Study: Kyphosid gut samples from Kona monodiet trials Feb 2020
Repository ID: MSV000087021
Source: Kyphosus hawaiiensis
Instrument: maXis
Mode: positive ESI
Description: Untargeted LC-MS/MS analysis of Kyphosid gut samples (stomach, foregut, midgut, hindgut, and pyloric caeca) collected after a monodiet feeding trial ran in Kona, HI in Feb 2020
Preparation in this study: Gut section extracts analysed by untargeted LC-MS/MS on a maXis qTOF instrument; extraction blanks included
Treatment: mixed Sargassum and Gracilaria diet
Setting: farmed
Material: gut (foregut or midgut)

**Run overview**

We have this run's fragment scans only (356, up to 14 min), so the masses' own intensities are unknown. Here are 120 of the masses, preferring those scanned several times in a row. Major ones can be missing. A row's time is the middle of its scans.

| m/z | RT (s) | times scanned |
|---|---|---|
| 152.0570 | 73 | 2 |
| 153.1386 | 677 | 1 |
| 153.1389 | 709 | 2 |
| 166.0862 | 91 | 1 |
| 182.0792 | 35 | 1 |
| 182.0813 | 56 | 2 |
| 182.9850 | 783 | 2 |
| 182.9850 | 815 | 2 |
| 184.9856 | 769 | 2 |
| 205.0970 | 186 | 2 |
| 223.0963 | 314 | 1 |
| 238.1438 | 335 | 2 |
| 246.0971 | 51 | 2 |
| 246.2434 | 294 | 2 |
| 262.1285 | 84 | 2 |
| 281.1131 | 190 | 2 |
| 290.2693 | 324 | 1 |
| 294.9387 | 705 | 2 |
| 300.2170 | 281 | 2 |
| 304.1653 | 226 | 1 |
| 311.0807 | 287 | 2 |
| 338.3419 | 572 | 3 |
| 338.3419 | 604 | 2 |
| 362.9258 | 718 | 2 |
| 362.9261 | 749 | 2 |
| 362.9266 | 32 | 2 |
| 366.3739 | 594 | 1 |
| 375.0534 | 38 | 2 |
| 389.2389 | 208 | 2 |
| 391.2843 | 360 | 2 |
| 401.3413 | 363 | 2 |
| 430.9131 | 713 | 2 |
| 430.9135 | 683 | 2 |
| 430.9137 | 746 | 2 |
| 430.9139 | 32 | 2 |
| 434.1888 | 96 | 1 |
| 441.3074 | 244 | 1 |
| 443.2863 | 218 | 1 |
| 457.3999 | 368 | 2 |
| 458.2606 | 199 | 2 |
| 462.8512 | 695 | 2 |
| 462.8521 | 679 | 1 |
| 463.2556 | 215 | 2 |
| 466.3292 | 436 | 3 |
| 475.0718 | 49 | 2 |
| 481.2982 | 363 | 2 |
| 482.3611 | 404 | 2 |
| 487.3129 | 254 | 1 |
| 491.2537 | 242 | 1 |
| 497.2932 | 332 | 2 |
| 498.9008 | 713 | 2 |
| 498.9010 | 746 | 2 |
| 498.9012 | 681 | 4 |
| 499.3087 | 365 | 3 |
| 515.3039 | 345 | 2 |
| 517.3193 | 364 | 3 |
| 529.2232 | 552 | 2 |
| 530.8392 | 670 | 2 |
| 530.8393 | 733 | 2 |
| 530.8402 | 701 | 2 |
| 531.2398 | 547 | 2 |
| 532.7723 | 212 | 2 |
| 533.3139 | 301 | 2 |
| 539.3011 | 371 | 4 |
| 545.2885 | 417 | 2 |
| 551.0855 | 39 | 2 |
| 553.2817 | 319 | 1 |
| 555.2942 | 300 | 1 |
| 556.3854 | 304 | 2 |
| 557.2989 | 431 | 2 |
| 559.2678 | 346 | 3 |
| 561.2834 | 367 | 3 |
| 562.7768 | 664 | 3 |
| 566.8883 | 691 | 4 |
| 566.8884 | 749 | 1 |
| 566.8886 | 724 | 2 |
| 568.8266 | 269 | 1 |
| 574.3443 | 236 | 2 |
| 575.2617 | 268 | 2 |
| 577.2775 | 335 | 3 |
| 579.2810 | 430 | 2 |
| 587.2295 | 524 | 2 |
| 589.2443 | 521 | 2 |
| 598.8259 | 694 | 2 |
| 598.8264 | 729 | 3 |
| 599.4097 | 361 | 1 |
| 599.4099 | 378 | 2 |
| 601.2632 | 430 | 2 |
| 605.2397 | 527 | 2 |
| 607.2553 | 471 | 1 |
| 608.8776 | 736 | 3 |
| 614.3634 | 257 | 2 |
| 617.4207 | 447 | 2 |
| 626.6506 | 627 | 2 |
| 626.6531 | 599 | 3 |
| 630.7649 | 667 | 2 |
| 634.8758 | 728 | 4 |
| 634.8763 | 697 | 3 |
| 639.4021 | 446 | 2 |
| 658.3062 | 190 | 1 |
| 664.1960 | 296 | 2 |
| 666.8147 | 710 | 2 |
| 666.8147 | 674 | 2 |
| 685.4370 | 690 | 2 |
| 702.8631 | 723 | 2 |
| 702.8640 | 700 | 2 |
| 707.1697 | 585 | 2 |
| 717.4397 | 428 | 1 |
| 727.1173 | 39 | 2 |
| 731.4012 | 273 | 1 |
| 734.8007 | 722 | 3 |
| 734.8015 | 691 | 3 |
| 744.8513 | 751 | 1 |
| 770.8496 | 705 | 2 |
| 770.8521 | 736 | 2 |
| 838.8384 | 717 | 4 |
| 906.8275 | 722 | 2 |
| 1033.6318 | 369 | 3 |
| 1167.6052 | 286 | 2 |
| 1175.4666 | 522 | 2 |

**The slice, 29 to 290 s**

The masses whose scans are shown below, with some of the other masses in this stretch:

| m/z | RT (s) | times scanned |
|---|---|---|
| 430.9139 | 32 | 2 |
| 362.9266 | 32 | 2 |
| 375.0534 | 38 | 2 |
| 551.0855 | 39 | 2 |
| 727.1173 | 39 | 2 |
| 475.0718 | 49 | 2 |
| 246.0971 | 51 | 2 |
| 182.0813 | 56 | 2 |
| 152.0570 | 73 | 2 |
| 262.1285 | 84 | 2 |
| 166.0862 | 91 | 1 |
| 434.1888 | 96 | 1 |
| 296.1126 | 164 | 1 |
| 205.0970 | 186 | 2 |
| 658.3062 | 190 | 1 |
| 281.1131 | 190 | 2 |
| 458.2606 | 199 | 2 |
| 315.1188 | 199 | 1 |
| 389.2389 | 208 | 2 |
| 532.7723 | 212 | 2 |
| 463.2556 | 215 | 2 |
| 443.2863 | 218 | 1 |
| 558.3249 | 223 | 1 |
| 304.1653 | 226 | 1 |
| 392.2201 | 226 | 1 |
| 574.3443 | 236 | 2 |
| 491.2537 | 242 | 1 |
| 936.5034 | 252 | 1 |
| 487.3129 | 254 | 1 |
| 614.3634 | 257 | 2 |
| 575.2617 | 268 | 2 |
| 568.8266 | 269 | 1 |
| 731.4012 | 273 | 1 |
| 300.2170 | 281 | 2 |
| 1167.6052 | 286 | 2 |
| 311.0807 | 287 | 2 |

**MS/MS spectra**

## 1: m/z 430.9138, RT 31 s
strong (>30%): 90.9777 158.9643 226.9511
Reads as salt cluster ion. Estimated probability 0.84.

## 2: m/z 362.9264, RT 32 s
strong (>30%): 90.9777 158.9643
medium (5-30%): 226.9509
Reads as salt cluster ion. Estimated probability 0.80.

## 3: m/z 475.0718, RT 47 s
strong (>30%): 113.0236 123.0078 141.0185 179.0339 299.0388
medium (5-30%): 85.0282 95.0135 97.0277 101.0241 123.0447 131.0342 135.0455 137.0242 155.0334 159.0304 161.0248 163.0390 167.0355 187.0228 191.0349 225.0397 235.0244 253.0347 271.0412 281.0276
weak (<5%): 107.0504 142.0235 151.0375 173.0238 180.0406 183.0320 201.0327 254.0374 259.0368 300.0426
By mass alone: 141.0185 C6H5O4+, 131.0342 C5H7O4+, 123.0447 C7H7O2+, 113.0236 C5H5O3+, 85.0282 C4H5O2+. No confident formula. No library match.

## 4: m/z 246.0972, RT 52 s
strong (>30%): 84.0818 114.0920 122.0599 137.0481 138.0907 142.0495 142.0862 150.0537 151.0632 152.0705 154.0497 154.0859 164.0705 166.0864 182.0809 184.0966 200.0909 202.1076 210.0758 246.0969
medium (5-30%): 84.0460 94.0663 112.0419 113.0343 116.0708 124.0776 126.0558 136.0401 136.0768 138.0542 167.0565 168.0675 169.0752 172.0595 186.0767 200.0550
[M+H]+ of C10H15NO6, probably O=C(O)CCC(C(=O)O)N1CCCC1C(=O)O. Estimated probability 0.78.
Assigned peaks: 246.0969: C10H16NO6+ (precursor); 210.0758: C10H12NO4+ loss of 2 H2O; 202.1076: C9H16NO4+ loss of CO2; 200.0550: C8H10NO5+ loss of C2H6O; 186.0767: C8H12NO4+ from *CC(C(=O)O)N1CCCC1C(=O)O; 184.0966: C9H14NO3+ loss of CH2O3; 182.0809: C9H12NO3+ loss of CH2O2 + H2O; 166.0864: C9H12NO2+ loss of CH4O4; 164.0705: C9H10NO2+; 154.0859: C8H12NO2+ loss of C2H4O4; 154.0497: C7H8NO3+ loss of C3H8O3; 152.0705: C8H10NO2+ loss of C2H6O4; 151.0632: C8H9NO2+•; 142.0862: C7H12NO2+ loss of C3H4O4; 142.0495: C6H8NO3+ loss of C4H8O3; 138.0907: C8H12NO+ loss of C2H4O5; 137.0481: C7H7NO2+•; 136.0768: C8H10NO+ loss of C2H6O5; 136.0401: C7H6NO2+; 126.0558: C6H8NO2+ loss of C4H8O4; 122.0599: C7H8NO+ loss of C3H8O5; 116.0708: C5H10NO2+ from *N1CCCC1C(=O)O; 114.0920: C6H12NO+ loss of C4H4O5; 94.0663: C6H8N+ loss of C4H8O6; 84.0818: C5H10N+ loss of C5H6O6
Structure candidates for C10H15NO6 [M+H]+, most likely first: O=C(O)CCC(C(=O)O)N1CCCC1C(=O)O 78%; Mycosporine glycine, COC1=C(NCC(=O)O)CC(O)(CO)CC1=O 4%; other 18%

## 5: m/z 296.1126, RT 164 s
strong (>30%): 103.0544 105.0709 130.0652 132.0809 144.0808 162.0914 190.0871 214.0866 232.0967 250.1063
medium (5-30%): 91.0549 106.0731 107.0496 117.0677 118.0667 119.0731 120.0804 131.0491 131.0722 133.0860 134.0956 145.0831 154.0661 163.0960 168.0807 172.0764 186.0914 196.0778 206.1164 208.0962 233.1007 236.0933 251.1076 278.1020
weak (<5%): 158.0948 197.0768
Likely formula C14H17NO6 ([M+H]+, ion C14H18NO6+). Estimated probability 0.99. Class: Carboxylic acids and derivatives.
Assigned peaks: 278.1020: C14H16NO5+ loss of H2O; 232.0967: C13H14NO3+ loss of CH2O2 + H2O; 214.0866: C13H12NO2+; 190.0871: C11H12NO2+ loss of C3H6O4; 186.0914: C12H12NO+ loss of C2H6O5; 172.0764: C11H10NO+ loss of C3H8O5; 168.0807: C12H10N+; 162.0914: C10H12NO+ loss of C4H6O5; 154.0661: C11H8N+; 144.0808: C10H10N+ loss of C4H8O6; 132.0809: C9H10N+ loss of C5H8O6; 131.0491: C9H7O+ loss of C5H11NO5; 130.0652: C9H8N+ loss of C5H10O6; 120.0804: C8H10N+ loss of C6H8O6; 119.0731: C8H9N+•; 107.0496: C7H7O+ loss of C7H11NO5; 105.0709: C8H9+ loss of C6H9NO6; 103.0544: C8H7+ loss of C6H11NO6; 91.0549: C7H7+

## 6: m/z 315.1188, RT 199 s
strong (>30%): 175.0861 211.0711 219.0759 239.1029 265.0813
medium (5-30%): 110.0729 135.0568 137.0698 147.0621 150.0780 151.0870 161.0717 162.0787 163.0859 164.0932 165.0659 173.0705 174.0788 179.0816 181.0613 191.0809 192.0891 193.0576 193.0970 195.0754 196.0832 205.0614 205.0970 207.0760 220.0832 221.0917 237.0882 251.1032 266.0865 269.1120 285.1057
Likely formula C13H18N2O7 ([M+H]+, ion C13H19N2O7+). Estimated probability 0.92. Class: Carboxylic acids and derivatives.
Assigned peaks: 251.1032: C12H15N2O4+ loss of CH2O2 + H2O; 239.1029: C11H15N2O4+ loss of C2H4O3; 237.0882: C11H13N2O4+ loss of C2H6O3; 221.0917: C11H13N2O3+ loss of C2H6O4; 219.0759: C11H11N2O3+; 211.0711: C9H11N2O4+ loss of C4H8O3; 207.0760: C10H11N2O3+ loss of C3H8O4; 205.0970: C11H13N2O2+ loss of C2H6O5; 205.0614: C10H9N2O3+; 193.0970: C10H13N2O2+ loss of C3H6O5; 181.0613: C8H9N2O3+ loss of C5H10O4; 179.0816: C9H11N2O2+ loss of C4H8O5; 175.0861: C10H11N2O+ loss of C3H8O6; 174.0788: C10H10N2O+•; 173.0705: C10H9N2O+; 165.0659: C8H9N2O2+ loss of C5H10O5; 162.0787: C9H10N2O+•; 161.0717: C9H9N2O+ loss of C4H10O6; 151.0870: C8H11N2O+ loss of C5H8O6

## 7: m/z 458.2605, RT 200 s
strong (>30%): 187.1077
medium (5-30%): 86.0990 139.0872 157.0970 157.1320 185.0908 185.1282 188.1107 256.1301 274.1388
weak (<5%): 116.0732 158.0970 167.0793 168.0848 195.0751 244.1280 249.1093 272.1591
[M+H]+ of C20H35N5O7; a weak lead is CC(C)CC(NC(=O)C(C)NC(=O)C1CCCN1C(=O)C(N)CO)C(=O)NC(C)C(=O)O or something close to it. Estimated probability 0.52. Class: Polypeptides.
Assigned peaks: 256.1301: C11H18N3O4+; 187.1077: C8H15N2O3+; 185.1282: C9H17N2O2+; 157.0970: C7H13N2O2+; 139.0872: C7H11N2O+

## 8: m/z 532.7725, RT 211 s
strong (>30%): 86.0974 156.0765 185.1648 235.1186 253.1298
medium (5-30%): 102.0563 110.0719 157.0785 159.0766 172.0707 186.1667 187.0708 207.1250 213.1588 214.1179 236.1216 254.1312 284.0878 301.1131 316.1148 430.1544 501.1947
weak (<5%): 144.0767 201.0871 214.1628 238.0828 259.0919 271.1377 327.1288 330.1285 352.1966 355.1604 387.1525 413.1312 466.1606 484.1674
By mass alone: 159.0766 C6H11N2O3+, 110.0719 C5H8N3+. No confident formula. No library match.

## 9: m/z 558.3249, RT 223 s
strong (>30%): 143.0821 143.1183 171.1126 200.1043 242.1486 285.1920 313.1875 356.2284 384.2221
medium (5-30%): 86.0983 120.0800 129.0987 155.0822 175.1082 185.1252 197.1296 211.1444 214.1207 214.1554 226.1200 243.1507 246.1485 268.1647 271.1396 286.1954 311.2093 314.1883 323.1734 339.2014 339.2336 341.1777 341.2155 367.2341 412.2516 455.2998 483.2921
By mass alone: 155.0822 C7H11N2O2+, 143.1183 C7H15N2O+, 143.0821 C6H11N2O2+. No confident formula. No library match.

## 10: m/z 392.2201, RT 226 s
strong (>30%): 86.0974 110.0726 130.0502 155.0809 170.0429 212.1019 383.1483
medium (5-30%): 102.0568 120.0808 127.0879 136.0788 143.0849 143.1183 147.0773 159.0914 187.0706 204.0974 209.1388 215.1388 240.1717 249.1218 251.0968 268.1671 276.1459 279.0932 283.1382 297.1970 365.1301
By mass alone: 143.1183 C7H15N2O+, 130.0502 C5H8NO3+, 120.0808 C8H10N+. Often a marker: 120.0808 (phenylalanine immonium); isomers are possible. No confident formula. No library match.

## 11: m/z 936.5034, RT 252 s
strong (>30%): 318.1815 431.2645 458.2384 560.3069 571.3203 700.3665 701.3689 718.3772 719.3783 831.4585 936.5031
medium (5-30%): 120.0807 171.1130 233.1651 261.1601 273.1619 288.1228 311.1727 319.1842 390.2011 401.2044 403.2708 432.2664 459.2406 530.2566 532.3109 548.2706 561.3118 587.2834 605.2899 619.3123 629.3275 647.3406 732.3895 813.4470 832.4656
By mass alone: 171.1130 C8H15N2O2+, 120.0807 C8H10N+. Often a marker: 120.0807 (phenylalanine immonium); isomers are possible. No confident formula. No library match.

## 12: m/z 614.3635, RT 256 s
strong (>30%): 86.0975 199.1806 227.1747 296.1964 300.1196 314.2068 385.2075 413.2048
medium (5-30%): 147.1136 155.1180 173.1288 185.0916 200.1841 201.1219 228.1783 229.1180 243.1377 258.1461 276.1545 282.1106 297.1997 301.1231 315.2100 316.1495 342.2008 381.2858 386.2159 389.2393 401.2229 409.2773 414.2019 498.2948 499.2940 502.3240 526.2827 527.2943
By mass alone: 173.1288 C8H17N2O2+, 155.1180 C8H15N2O+. No confident formula. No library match.

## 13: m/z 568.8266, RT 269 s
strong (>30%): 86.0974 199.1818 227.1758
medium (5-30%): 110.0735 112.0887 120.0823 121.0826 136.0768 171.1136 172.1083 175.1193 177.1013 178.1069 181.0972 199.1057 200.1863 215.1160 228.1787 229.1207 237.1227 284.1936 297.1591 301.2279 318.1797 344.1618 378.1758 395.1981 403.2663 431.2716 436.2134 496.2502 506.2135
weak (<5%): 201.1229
By mass alone: 172.1083 C7H14N3O2+, 171.1136 C8H15N2O2+. No confident formula. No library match.

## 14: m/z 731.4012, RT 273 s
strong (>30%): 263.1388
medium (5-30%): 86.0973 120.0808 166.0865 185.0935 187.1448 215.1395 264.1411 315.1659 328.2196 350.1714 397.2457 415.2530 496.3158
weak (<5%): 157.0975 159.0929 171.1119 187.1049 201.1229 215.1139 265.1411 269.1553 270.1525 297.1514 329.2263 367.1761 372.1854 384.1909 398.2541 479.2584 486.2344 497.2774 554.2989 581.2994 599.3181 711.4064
By mass alone: 166.0865 C9H12NO2+, 120.0808 C8H10N+. No confident formula. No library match.

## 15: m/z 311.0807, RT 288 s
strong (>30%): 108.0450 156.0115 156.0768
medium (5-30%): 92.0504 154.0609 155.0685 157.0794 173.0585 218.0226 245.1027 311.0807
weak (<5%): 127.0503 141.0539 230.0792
[M+H]+ of C12H14N4O4S, probably Sulfadimethoxine, COc1cc(NS(=O)(=O)c2ccc(N)cc2)nc(OC)n1. Estimated probability 0.79. Class: Benzene and substituted derivatives.
Assigned peaks: 311.0807: C12H15N4O4S+ (precursor); 218.0226: C6H8N3O4S+ from *S(=O)(=O)Nc1cc(OC)nc(OC)n1; 156.0768: C6H10N3O2+ from *Nc1cc(OC)nc(OC)n1; 156.0115: C6H6NO2S+ from *S(=O)(=O)c1ccc(N)cc1; 154.0609: C6H8N3O2+ from *Nc1cc(OC)nc(OC)n1; 108.0450: C6H6NO+; 92.0504: C6H6N+ from *c1ccc(N)cc1
Structure candidates for C12H14N4O4S [M+H]+, most likely first: Sulfadimethoxine, COc1cc(NS(=O)(=O)c2ccc(N)cc2)nc(OC)n1 79%; sulphamoprine, COc1cc(OC)nc(NS(=O)(=O)c2ccc(N)cc2)n1 9%; Sulfadoxine, COc1ncnc(NS(=O)(=O)c2ccc(N)cc2)c1OC 5%; other 7%

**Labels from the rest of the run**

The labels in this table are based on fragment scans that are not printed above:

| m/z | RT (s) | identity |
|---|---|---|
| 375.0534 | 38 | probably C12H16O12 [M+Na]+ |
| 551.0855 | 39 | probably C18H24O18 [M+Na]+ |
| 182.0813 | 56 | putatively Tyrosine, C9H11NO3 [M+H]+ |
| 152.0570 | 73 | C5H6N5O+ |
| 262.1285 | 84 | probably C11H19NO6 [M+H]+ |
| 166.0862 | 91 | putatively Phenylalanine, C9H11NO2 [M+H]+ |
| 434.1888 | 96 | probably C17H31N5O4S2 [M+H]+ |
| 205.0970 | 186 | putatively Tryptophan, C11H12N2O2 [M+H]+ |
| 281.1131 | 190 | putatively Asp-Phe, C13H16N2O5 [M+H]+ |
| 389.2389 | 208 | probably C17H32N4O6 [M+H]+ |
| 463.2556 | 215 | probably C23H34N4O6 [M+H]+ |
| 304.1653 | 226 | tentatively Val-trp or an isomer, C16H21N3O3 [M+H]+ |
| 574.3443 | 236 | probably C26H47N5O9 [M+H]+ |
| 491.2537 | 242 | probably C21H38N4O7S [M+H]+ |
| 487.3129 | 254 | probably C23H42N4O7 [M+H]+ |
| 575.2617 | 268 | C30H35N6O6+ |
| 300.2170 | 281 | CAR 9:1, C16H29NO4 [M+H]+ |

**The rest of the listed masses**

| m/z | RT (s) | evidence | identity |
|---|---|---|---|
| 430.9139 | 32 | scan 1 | probably a salt cluster ion |
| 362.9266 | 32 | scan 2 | probably a salt cluster ion |
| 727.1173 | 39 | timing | probably [2M+Na]+ of the molecule that gives 375.0534 (C12H16O12) |
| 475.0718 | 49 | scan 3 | no label |
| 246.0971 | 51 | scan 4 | likely O=C(O)CCC(C(=O)O)N1CCCC1C(=O)O, C10H15NO6 [M+H]+ |
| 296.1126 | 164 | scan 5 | probably C14H17NO6 [M+H]+ |
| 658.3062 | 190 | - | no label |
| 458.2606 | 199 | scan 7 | tentatively CC(C)CC(NC(=O)C(C)NC(=O)C1CCCN1C(=O)C(N)CO)C(=O)NC(C)C(=O)O or an isomer, C20H35N5O7 [M+H]+ |
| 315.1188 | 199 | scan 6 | probably C13H18N2O7 [M+H]+ |
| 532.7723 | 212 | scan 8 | no label |
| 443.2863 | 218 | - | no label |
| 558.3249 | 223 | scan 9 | no label |
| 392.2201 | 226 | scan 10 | no label |
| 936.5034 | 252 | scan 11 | no label |
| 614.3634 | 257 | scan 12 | no label |
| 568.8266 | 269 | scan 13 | no label |
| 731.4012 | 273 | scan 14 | no label |
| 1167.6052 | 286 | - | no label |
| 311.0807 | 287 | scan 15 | likely Sulfadimethoxine, C12H14N4O4S [M+H]+, often an added standard |

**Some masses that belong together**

- At 38 s, 2 masses probably come from one molecule, C12H16O12: 375.0534 [M+Na]+ and 727.1173 [2M+Na]+.